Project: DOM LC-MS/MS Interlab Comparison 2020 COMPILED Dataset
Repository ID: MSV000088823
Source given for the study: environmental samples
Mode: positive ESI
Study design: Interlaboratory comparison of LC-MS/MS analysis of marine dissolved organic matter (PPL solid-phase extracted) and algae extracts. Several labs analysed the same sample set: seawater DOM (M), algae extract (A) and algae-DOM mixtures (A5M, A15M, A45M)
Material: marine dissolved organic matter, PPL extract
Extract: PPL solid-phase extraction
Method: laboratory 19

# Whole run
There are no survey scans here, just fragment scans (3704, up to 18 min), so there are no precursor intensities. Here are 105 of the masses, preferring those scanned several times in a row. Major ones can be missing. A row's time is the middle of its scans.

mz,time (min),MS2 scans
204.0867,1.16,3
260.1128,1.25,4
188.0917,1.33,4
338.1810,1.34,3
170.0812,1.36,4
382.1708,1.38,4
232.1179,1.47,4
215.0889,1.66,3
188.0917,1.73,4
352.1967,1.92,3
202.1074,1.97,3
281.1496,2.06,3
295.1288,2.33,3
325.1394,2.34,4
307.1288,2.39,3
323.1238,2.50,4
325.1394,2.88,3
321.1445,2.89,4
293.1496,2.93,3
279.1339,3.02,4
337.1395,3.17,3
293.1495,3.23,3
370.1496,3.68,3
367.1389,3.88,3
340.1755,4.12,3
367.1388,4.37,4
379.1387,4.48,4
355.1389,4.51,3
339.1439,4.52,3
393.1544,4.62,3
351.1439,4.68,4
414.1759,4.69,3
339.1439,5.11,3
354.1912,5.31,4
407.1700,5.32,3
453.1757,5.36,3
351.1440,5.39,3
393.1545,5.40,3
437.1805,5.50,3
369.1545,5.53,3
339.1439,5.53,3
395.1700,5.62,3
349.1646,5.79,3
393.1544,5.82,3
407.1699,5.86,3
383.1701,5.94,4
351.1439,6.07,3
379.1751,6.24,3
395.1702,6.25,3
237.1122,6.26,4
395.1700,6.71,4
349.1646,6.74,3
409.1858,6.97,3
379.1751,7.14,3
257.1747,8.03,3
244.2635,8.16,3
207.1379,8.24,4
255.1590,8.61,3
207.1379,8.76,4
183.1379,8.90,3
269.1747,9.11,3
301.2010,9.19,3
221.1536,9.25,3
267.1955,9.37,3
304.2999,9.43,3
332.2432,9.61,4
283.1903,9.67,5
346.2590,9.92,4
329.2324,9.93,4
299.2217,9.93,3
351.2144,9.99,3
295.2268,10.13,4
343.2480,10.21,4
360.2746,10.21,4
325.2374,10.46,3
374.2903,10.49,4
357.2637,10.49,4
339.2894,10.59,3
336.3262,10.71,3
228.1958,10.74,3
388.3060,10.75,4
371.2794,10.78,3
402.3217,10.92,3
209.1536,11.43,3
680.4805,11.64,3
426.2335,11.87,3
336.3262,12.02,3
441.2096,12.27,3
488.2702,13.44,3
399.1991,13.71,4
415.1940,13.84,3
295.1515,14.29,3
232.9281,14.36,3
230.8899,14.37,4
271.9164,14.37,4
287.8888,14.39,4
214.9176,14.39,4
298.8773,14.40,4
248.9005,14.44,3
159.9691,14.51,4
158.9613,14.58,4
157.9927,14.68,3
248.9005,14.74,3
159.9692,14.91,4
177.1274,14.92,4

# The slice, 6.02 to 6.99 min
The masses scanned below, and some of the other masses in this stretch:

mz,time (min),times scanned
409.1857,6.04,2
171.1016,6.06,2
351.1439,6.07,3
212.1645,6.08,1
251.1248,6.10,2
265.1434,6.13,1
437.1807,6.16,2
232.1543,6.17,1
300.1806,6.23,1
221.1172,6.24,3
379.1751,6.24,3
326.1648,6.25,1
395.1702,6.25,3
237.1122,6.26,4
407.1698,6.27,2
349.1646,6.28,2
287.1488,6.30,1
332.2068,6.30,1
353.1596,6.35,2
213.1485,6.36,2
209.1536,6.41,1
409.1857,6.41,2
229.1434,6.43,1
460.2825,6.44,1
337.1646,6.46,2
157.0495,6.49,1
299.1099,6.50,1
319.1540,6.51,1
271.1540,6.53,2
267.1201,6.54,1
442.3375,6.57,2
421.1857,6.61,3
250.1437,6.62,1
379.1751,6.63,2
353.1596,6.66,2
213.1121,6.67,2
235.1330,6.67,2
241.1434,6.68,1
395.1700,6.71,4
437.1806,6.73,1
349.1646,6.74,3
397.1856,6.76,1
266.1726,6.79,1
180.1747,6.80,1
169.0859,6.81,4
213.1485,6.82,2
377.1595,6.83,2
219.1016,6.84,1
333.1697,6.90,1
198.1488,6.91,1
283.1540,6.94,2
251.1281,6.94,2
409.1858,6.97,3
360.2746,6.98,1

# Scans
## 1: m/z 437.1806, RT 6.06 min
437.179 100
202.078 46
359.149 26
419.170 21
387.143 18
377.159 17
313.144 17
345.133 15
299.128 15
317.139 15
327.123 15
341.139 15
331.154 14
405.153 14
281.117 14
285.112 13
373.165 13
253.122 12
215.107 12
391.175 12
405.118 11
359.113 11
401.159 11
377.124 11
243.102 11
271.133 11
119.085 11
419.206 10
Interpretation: The ion is C22H29O9+. Estimated probability 0.99.
Peak formulas, by exact mass: 119.085 C9H11+; 215.107 C14H15O2+; 243.102 C15H15O3+; 253.122 C17H17O2+; 271.133 C17H19O3+; 285.112 C17H17O4+; 299.128 C18H19O4+; 313.144 C19H21O4+; 317.139 C18H21O5+; 327.123 C19H19O5+; 331.154 C19H23O5+; 341.139 C20H21O5+; 345.133 C19H21O6+ loss of C3H8O3; 359.113 C19H19O7+; 359.149 C20H23O6+ loss of C2H6O3; 373.165 C21H25O6+ loss of CH2O2 + H2O; 377.124 C19H21O8+ loss of C3H8O; 377.159 C20H25O7+ loss of C2H4O2; 387.143 C21H23O7+; 391.175 C21H27O7+ loss of CH2O2; 401.159 C22H25O7+ loss of 2 H2O; 405.153 C21H25O8+ loss of CH4O; 419.170 C22H27O8+ loss of H2O; 437.179 precursor

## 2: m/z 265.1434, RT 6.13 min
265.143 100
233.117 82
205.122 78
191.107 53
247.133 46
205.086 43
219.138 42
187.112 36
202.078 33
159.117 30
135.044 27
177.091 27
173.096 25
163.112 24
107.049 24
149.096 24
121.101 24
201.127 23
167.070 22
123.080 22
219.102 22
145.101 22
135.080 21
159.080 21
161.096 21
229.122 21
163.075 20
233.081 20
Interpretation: The ion is C15H21O4+. This scan alone may not settle the call. Estimated probability 0.98.
Peak formulas, by exact mass: 107.049 C7H7O+; 135.044 C8H7O2+; 135.080 C9H11O+; 145.101 C11H13+; 149.096 C10H13O+; 159.080 C11H11O+; 159.117 C12H15+; 161.096 C11H13O+; 163.075 C10H11O2+; 163.112 C11H15O+; 167.070 C9H11O3+ loss of C6H10O; 173.096 C12H13O+ loss of C3H8O3; 177.091 C11H13O2+ loss of C4H8O2; 187.112 C13H15O+ loss of C2H6O3; 191.107 C12H15O2+ loss of C3H6O2; 201.127 C14H17O+ loss of CH2O2 + H2O; 205.086 C12H13O3+ loss of C3H8O; 205.122 C13H17O2+ loss of C2H4O2; 219.102 C13H15O3+ loss of C2H6O; 219.138 C14H19O2+ loss of CH2O2; 229.122 C15H17O2+ loss of 2 H2O; 233.117 C14H17O3+ loss of CH4O; 247.133 C15H19O3+ loss of H2O; 265.143 precursor

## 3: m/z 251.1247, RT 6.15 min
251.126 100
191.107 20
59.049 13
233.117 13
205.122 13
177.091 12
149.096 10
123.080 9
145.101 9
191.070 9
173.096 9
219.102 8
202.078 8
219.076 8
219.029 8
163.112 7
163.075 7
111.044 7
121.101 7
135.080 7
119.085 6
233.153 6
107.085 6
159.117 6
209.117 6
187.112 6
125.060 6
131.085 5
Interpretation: C12H20NaO4+; most likely C12H20O4 as [M+Na]+. No structure assigned. Estimated probability 0.86.
Peak formulas, by exact mass: 59.049 C3H7O+; 107.085 C8H11+; 111.044 C6H7O2+; 119.085 C9H11+; 125.060 C7H9O2+; 131.085 C10H11+; 135.080 C9H11O+; 145.101 C11H13+; 149.096 C10H13O+; 159.117 C12H15+; 163.075 C10H11O2+; 163.112 C11H15O+; 173.096 C12H13O+; 177.091 C11H13O2+; 191.107 C12H15O2+; 209.117 C12H17O3+; 251.126 precursor

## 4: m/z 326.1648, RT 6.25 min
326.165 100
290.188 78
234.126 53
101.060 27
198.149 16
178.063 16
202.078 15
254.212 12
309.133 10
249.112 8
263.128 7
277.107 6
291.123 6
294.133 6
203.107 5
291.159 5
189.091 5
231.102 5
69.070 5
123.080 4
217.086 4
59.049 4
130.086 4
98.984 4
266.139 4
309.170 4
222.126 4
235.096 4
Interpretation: Neutral losses: HCl to 290.188. Fragments with one fitting formula: 130.086 C6H12NO2+, 101.060 C5H9O2+, 69.070 C5H9+, 59.049 C3H7O+.

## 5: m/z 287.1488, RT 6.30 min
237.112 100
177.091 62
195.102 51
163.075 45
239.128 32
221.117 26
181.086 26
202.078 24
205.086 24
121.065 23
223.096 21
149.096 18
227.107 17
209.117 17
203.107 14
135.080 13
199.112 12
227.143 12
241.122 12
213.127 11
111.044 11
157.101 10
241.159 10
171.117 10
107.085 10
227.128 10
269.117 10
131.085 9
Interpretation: C14H23O6+; most likely C14H22O6 as [M+H]+. No structure assigned. Estimated probability 0.86.
Peak formulas, by exact mass: 107.085 C8H11+; 111.044 C6H7O2+; 121.065 C8H9O+; 131.085 C10H11+; 135.080 C9H11O+; 149.096 C10H13O+; 157.101 C12H13+; 171.117 C13H15+; 177.091 C11H13O2+; 181.086 C10H13O3+; 195.102 C11H15O3+ loss of C3H8O3; 203.107 C13H15O2+; 205.086 C12H13O3+; 209.117 C12H17O3+ loss of C2H6O3; 221.117 C13H17O3+; 223.096 C12H15O4+; 227.128 C12H19O4+ loss of C2H4O2; 237.112 C13H17O4+; 239.128 C13H19O4+ loss of CH4O2

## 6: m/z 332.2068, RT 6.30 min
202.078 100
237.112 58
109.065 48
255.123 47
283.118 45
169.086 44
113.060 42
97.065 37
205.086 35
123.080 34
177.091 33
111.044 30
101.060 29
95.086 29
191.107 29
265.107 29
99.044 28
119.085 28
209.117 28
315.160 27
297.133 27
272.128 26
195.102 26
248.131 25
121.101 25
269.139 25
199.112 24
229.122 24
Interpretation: C16H30NO6+; most likely C16H26O6 as [M+NH4]+. No structure assigned. This scan alone may not settle the call. Estimated probability 0.92.
Peak formulas, by exact mass: 95.086 C7H11+; 97.065 C6H9O+; 99.044 C5H7O2+; 101.060 C5H9O2+; 109.065 C7H9O+; 111.044 C6H7O2+; 113.060 C6H9O2+; 119.085 C9H11+; 169.086 C9H13O3+; 177.091 C11H13O2+; 199.112 C14H15O+; 229.122 C15H17O2+; 237.112 C13H17O4+; 255.123 C13H19O5+; 269.139 C14H21O5+

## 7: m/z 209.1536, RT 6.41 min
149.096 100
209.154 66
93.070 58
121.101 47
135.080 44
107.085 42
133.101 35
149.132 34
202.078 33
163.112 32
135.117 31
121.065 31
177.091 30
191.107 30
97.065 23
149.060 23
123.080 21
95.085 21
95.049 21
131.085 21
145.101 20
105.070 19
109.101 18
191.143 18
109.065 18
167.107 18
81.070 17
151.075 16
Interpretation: C13H21O2+; most likely C13H20O2 as [M+H]+. No structure assigned. Estimated probability 0.84.
Peak formulas, by exact mass: 81.070 C6H9+; 93.070 C7H9+; 95.049 C6H7O+; 95.085 C7H11+; 97.065 C6H9O+; 105.070 C8H9+; 107.085 C8H11+; 109.065 C7H9O+; 109.101 C8H13+; 121.065 C8H9O+ loss of C5H12O; 131.085 C10H11+; 133.101 C10H13+ loss of C3H8O2; 135.080 C9H11O+ loss of C4H10O; 135.117 C10H15+ loss of C3H6O2; 145.101 C11H13+; 149.096 C10H13O+ loss of C3H8O; 149.132 C11H17+ loss of C2H4O2; 151.075 C9H11O2+ loss of C4H10; 163.112 C11H15O+ loss of C2H6O; 167.107 C10H15O2+ loss of C3H6; 191.143 C13H19O+ loss of H2O; 209.154 precursor
Structure candidates for C13H20O2 [M+H]+, most likely first: CC(=O)C=CC12OC1(C)CCCC2(C)C: 12%; not listed: 88%

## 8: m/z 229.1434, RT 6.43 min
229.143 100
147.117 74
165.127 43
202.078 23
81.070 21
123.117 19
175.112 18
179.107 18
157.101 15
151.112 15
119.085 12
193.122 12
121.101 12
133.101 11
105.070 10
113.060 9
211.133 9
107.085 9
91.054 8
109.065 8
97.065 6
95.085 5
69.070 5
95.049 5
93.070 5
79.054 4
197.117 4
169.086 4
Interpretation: Probably FA 12:2;O2, C12H20O4, as [M+H]+. Estimated probability 0.75.
Peak formulas, by exact mass: 69.070 C5H9+; 79.054 C6H7+; 81.070 C6H9+; 91.054 C7H7+; 93.070 C7H9+; 95.049 C6H7O+; 95.085 C7H11+; 97.065 C6H9O+; 105.070 C8H9+; 107.085 C8H11+; 109.065 C7H9O+; 113.060 C6H9O2+; 119.085 C9H11+; 123.117 C9H15+; 133.101 C10H13+; 147.117 C11H15+; 151.112 C10H15O+ loss of C2H6O3; 157.101 C12H13+; 165.127 C11H17O+ loss of CH2O2 + H2O; 169.086 C9H13O3+ loss of C3H8O; 175.112 C12H15O+ loss of 3 H2O; 179.107 C11H15O2+; 193.122 C12H17O2+ loss of 2 H2O; 197.117 C11H17O3+ loss of CH4O; 211.133 C12H19O3+ loss of H2O; 229.143 precursor

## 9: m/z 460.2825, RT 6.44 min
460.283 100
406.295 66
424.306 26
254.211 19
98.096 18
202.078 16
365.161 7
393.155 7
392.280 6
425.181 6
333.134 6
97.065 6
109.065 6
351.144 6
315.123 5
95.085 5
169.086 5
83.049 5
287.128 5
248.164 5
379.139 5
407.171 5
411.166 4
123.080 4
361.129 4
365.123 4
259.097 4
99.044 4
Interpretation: Neutral losses: HCl to 424.306. Fragments with one fitting formula: 169.086 C9H13O3+, 109.065 C7H9O+, 99.044 C5H7O2+, 98.096 C6H12N+, 97.065 C6H9O+, 95.085 C7H11+, 83.049 C5H7O+.

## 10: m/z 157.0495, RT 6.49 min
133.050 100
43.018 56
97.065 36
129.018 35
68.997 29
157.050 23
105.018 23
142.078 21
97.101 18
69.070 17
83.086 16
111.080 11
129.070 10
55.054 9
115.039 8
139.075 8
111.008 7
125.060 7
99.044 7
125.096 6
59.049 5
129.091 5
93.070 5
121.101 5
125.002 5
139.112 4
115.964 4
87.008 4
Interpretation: The ion is C7H9O4+. Estimated probability 0.99.
Peak formulas, by exact mass: 43.018 C2H3O+; 55.054 C4H7+; 59.049 C3H7O+ loss of C4H2O3; 68.997 C3HO2+ loss of C4H8O2; 69.070 C5H9+ loss of C2O4; 87.008 C3H3O3+ loss of C4H6O; 99.044 C5H7O2+ loss of C2H2O2; 105.018 C3H5O4+ loss of C4H4; 111.008 C5H3O3+ loss of C2H6O; 115.039 C5H7O3+ loss of C2H2O; 129.018 C5H5O4+ loss of C2H4; 157.050 precursor

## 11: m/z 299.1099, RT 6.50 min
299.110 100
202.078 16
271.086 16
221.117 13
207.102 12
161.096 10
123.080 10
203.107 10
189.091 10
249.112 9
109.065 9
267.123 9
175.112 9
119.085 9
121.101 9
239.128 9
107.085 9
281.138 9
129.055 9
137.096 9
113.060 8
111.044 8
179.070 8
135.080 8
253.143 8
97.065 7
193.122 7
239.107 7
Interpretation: The ion is C12H20NaO7+. This ion alone may not settle the call. Estimated probability 0.97.
Peak formulas, by exact mass: 97.065 C6H9O+; 107.085 C8H11+; 109.065 C7H9O+; 111.044 C6H7O2+; 113.060 C6H9O2+; 119.085 C9H11+; 129.055 C6H9O3+; 135.080 C9H11O+; 137.096 C9H13O+; 161.096 C11H13O+; 179.070 C10H11O3+; 207.102 C12H15O3+; 299.110 precursor

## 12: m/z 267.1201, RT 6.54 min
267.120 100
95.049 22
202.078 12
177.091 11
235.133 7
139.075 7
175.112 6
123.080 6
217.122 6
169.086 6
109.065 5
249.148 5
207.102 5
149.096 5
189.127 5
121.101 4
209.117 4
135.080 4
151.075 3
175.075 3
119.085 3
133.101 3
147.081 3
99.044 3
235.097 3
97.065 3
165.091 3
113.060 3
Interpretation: C12H20NaO5+; most likely C12H20O5 as [M+Na]+. No structure assigned. This scan alone may not settle the call. Estimated probability 0.70.
Peak formulas, by exact mass: 95.049 C6H7O+; 97.065 C6H9O+; 99.044 C5H7O2+; 109.065 C7H9O+; 113.060 C6H9O2+; 119.085 C9H11+; 133.101 C10H13+; 135.080 C9H11O+; 139.075 C8H11O2+; 147.081 C10H11O+; 149.096 C10H13O+; 151.075 C9H11O2+; 165.091 C10H13O2+; 169.086 C9H13O3+ loss of C3H7NaO2; 175.075 C11H11O2+; 175.112 C12H15O+; 177.091 C11H13O2+; 207.102 C12H15O3+; 209.117 C12H17O3+; 267.120 precursor

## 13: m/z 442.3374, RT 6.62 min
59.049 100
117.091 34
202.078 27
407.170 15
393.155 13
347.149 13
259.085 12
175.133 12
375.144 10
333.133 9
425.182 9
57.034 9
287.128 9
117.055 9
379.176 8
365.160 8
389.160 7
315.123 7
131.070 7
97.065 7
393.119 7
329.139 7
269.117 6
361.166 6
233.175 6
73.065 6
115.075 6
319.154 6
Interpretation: Likely PPG (7), CC(O)COC(C)COC(C)COC(C)COC(C)COC(C)COC(C)CO (C21H44O8, [M+NH4]+). Estimated probability 0.83.
Peak formulas, by exact mass: 57.034 C3H5O+; 59.049 C3H7O+; 73.065 C4H9O+; 97.065 C6H9O+; 115.075 C6H11O2+; 117.055 C5H9O3+; 117.091 C6H13O2+; 131.070 C6H11O3+; 175.133 C9H19O3+; 233.175 C12H25O4+
Structure candidates for C21H44O8 [M+NH4]+, most likely first: PPG (7), CC(O)COC(C)COC(C)COC(C)COC(C)COC(C)COC(C)CO: 83%; not listed: 17%

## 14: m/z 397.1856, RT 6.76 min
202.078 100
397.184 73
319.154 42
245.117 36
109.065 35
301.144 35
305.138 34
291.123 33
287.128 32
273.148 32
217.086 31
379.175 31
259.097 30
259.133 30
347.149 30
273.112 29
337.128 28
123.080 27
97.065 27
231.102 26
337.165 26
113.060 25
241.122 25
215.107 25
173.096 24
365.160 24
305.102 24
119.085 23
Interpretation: C20H29O8+; most likely C20H28O8 as [M+H]+. No structure assigned. Estimated probability 0.87.
Peak formulas, by exact mass: 97.065 C6H9O+; 109.065 C7H9O+; 113.060 C6H9O2+; 119.085 C9H11+; 173.096 C12H13O+; 215.107 C14H15O2+; 217.086 C13H13O3+; 231.102 C14H15O3+; 245.117 C15H17O3+; 259.133 C16H19O3+; 273.148 C17H21O3+; 287.128 C17H19O4+; 291.123 C16H19O5+; 301.144 C18H21O4+; 305.138 C17H21O5+ loss of C3H8O3; 319.154 C18H23O5+ loss of C2H6O3; 337.128 C17H21O7+ loss of C3H8O; 337.165 C18H25O6+ loss of C2H4O2; 347.149 C19H23O6+; 365.160 C19H25O7+ loss of CH4O; 379.175 C20H27O7+ loss of H2O; 397.184 precursor

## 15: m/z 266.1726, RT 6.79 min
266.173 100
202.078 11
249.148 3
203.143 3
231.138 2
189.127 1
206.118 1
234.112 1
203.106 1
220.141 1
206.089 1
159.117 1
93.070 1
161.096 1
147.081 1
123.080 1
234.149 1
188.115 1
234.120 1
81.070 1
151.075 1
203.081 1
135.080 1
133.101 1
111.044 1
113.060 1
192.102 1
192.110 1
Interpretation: The ion is C13H25NNaO3+. This ion alone may not settle the call.

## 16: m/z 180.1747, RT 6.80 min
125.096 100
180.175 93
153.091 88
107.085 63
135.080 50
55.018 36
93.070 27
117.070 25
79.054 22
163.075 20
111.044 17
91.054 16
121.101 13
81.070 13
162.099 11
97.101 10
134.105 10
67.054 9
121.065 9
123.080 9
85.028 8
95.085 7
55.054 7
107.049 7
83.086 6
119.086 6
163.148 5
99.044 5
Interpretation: The ion is C12H22N+. May be an in-source fragment. Much of the strong signal is not assigned to this ion.

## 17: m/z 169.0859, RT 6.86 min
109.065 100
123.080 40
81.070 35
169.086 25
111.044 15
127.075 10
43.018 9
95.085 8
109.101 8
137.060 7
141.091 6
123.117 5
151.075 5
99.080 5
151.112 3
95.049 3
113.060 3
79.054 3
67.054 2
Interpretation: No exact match. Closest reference: Vanylglycol, COc1cc(C(O)CO)ccc1O ([M+H-H2O]+ 167.0703), shifted by +2.0157 (+H2). That gives C9H13O3+. The scaffold is a hypothesis.
Peak formulas, by exact mass: 67.054 C5H7+; 79.054 C6H7+ loss of C3H6O3; 81.070 C6H9+ loss of C3H4O3; 95.049 C6H7O+ loss of C3H6O2; 109.065 C7H9O+ loss of C2H4O2; 111.044 C6H7O2+ loss of C3H6O; 113.060 C6H9O2+ loss of C3H4O; 127.075 C7H11O2+ loss of C2H2O; 137.060 C8H9O2+ loss of CH4O; 151.075 C9H11O2+ loss of H2O; 169.086 precursor

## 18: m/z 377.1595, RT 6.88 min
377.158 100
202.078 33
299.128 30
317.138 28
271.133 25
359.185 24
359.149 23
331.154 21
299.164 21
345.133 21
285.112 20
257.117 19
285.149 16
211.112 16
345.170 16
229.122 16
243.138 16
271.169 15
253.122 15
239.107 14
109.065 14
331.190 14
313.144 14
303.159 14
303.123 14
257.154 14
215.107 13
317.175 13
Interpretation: The ion is C20H25O7+. Estimated probability 1.00.
Peak formulas, by exact mass: 109.065 C7H9O+; 211.112 C15H15O+; 215.107 C14H15O2+; 229.122 C15H17O2+; 239.107 C16H15O2+; 243.138 C16H19O2+; 253.122 C17H17O2+; 257.117 C16H17O3+; 257.154 C17H21O2+; 271.133 C17H19O3+; 271.169 C18H23O2+; 285.112 C17H17O4+ loss of C3H8O3; 285.149 C18H21O3+ loss of C2H4O4; 299.128 C18H19O4+ loss of C2H6O3; 299.164 C19H23O3+ loss of CH2O4; 303.123 C17H19O5+ loss of C3H6O2; 303.159 C18H23O4+ loss of C2H2O3; 313.144 C19H21O4+ loss of CH2O2 + H2O; 317.138 C18H21O5+ loss of C2H4O2; 331.154 C19H23O5+ loss of CH2O2; 345.133 C19H21O6+ loss of CH4O; 359.149 C20H23O6+ loss of H2O; 377.158 precursor

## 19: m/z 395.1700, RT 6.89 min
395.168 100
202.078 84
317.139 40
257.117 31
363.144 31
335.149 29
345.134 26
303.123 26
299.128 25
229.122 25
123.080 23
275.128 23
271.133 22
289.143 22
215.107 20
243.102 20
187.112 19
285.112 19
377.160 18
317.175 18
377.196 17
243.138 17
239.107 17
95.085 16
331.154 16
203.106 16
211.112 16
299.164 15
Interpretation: C20H27O8+; most likely C20H26O8 as [M+H]+. No structure assigned. Estimated probability 0.93.
Peak formulas, by exact mass: 95.085 C7H11+; 187.112 C13H15O+; 203.106 C13H15O2+; 211.112 C15H15O+; 215.107 C14H15O2+; 229.122 C15H17O2+; 243.102 C15H15O3+; 243.138 C16H19O2+; 257.117 C16H17O3+; 271.133 C17H19O3+; 275.128 C16H19O4+; 285.112 C17H17O4+; 289.143 C17H21O4+; 299.128 C18H19O4+; 299.164 C19H23O3+ loss of CH4O5; 303.123 C17H19O5+ loss of C3H8O3; 317.139 C18H21O5+ loss of C2H6O3; 317.175 C19H25O4+ loss of CH2O4; 331.154 C19H23O5+ loss of CH2O2 + H2O; 335.149 C18H23O6+ loss of C2H4O2; 345.134 C19H21O6+; 363.144 C19H23O7+ loss of CH4O; 377.160 C20H25O7+ loss of H2O; 395.168 precursor

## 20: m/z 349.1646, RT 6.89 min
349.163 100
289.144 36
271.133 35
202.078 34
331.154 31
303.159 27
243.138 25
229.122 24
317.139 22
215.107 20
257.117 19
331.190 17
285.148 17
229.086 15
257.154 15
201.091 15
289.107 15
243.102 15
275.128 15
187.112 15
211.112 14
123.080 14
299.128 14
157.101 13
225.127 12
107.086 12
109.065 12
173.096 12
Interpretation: The ion is C19H25O6+. Estimated probability 1.00.
Peak formulas, by exact mass: 107.086 C8H11+; 109.065 C7H9O+; 157.101 C12H13+; 173.096 C12H13O+; 187.112 C13H15O+; 201.091 C13H13O2+; 211.112 C15H15O+; 215.107 C14H15O2+; 225.127 C16H17O+; 229.086 C14H13O3+; 229.122 C15H17O2+; 243.102 C15H15O3+; 243.138 C16H19O2+; 257.117 C16H17O3+ loss of C3H8O3; 257.154 C17H21O2+ loss of C2H4O4; 271.133 C17H19O3+ loss of C2H6O3; 275.128 C16H19O4+ loss of C3H6O2; 285.148 C18H21O3+ loss of CH2O2 + H2O; 289.107 C16H17O5+ loss of C3H8O; 289.144 C17H21O4+ loss of C2H4O2; 299.128 C18H19O4+; 303.159 C18H23O4+ loss of CH2O2; 317.139 C18H21O5+ loss of CH4O; 331.154 C19H23O5+ loss of H2O; 349.163 precursor

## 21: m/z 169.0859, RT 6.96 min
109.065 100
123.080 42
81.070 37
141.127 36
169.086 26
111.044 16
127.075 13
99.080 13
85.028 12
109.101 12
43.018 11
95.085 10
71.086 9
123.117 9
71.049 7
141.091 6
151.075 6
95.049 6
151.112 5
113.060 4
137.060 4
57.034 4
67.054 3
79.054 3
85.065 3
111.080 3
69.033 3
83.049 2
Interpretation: The ion is C9H13O3+. Estimated probability 1.00.
Peak formulas, by exact mass: 43.018 C2H3O+; 71.049 C4H7O+ loss of C5H6O2; 71.086 C5H11+ loss of C4H2O3; 81.070 C6H9+ loss of C3H4O3; 85.028 C4H5O2+ loss of C5H8O; 95.049 C6H7O+ loss of C3H6O2; 95.085 C7H11+ loss of C2H2O3; 99.080 C6H11O+ loss of C3H2O2; 109.065 C7H9O+ loss of C2H4O2; 111.044 C6H7O2+ loss of C3H6O; 113.060 C6H9O2+ loss of C3H4O; 127.075 C7H11O2+ loss of C2H2O; 141.091 C8H13O2+ loss of CO; 151.075 C9H11O2+ loss of H2O; 169.086 precursor

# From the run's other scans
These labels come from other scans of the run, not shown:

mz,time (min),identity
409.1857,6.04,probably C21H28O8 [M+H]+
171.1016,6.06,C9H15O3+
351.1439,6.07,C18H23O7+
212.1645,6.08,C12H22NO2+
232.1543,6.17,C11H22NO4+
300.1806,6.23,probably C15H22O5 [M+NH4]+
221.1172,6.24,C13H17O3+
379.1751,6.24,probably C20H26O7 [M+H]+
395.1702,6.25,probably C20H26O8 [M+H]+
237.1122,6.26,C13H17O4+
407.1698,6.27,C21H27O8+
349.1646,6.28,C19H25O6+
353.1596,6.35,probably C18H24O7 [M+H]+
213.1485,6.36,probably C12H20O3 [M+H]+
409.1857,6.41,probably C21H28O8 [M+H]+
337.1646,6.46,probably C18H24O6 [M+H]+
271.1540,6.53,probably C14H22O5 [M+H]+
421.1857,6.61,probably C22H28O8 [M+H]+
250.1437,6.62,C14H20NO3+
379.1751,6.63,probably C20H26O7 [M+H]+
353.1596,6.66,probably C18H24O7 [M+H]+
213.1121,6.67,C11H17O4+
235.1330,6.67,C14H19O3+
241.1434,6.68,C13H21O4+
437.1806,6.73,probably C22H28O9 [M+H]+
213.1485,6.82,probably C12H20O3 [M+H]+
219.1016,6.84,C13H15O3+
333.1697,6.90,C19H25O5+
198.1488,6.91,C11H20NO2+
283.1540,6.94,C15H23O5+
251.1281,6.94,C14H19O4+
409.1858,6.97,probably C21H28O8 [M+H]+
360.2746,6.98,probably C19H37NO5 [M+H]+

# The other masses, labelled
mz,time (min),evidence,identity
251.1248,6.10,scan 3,probably C12H20O4 [M+Na]+
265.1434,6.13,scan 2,probably C15H21O4+
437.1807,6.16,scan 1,C22H29O9+
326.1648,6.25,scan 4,unlabelled
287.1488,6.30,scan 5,probably C14H22O6 [M+H]+
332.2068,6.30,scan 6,probably C16H26O6 [M+NH4]+
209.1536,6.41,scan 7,probably C13H20O2 [M+H]+
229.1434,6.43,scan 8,"likely FA 12:2;O2, C12H20O4 [M+H]+"
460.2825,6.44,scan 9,unlabelled
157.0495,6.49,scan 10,C7H9O4+
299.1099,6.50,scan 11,probably C12H20NaO7+
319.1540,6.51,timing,probably [M+H-H2O]+ of the molecule that gives 337.1646 (C18H24O6)
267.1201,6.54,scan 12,probably C12H20O5 [M+Na]+
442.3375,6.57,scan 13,"likely PPG (7), C21H44O8 [M+NH4]+, usually a lab contaminant"
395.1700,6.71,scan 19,probably C20H26O8 [M+H]+
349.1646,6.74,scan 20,C19H25O6+
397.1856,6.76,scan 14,probably C20H28O8 [M+H]+
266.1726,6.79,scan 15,probably C13H25NNaO3+
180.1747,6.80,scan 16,probably C12H22N+ (the spectrum may be mixed)
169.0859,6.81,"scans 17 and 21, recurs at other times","C9H13O3+ (perhaps background, or a peak's tail)"
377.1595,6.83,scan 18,C20H25O7+

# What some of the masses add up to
- At 6.46 min, 2 masses probably come from one molecule, C18H24O6: 337.1646 [M+H]+ and 319.1540 [M+H-H2O]+.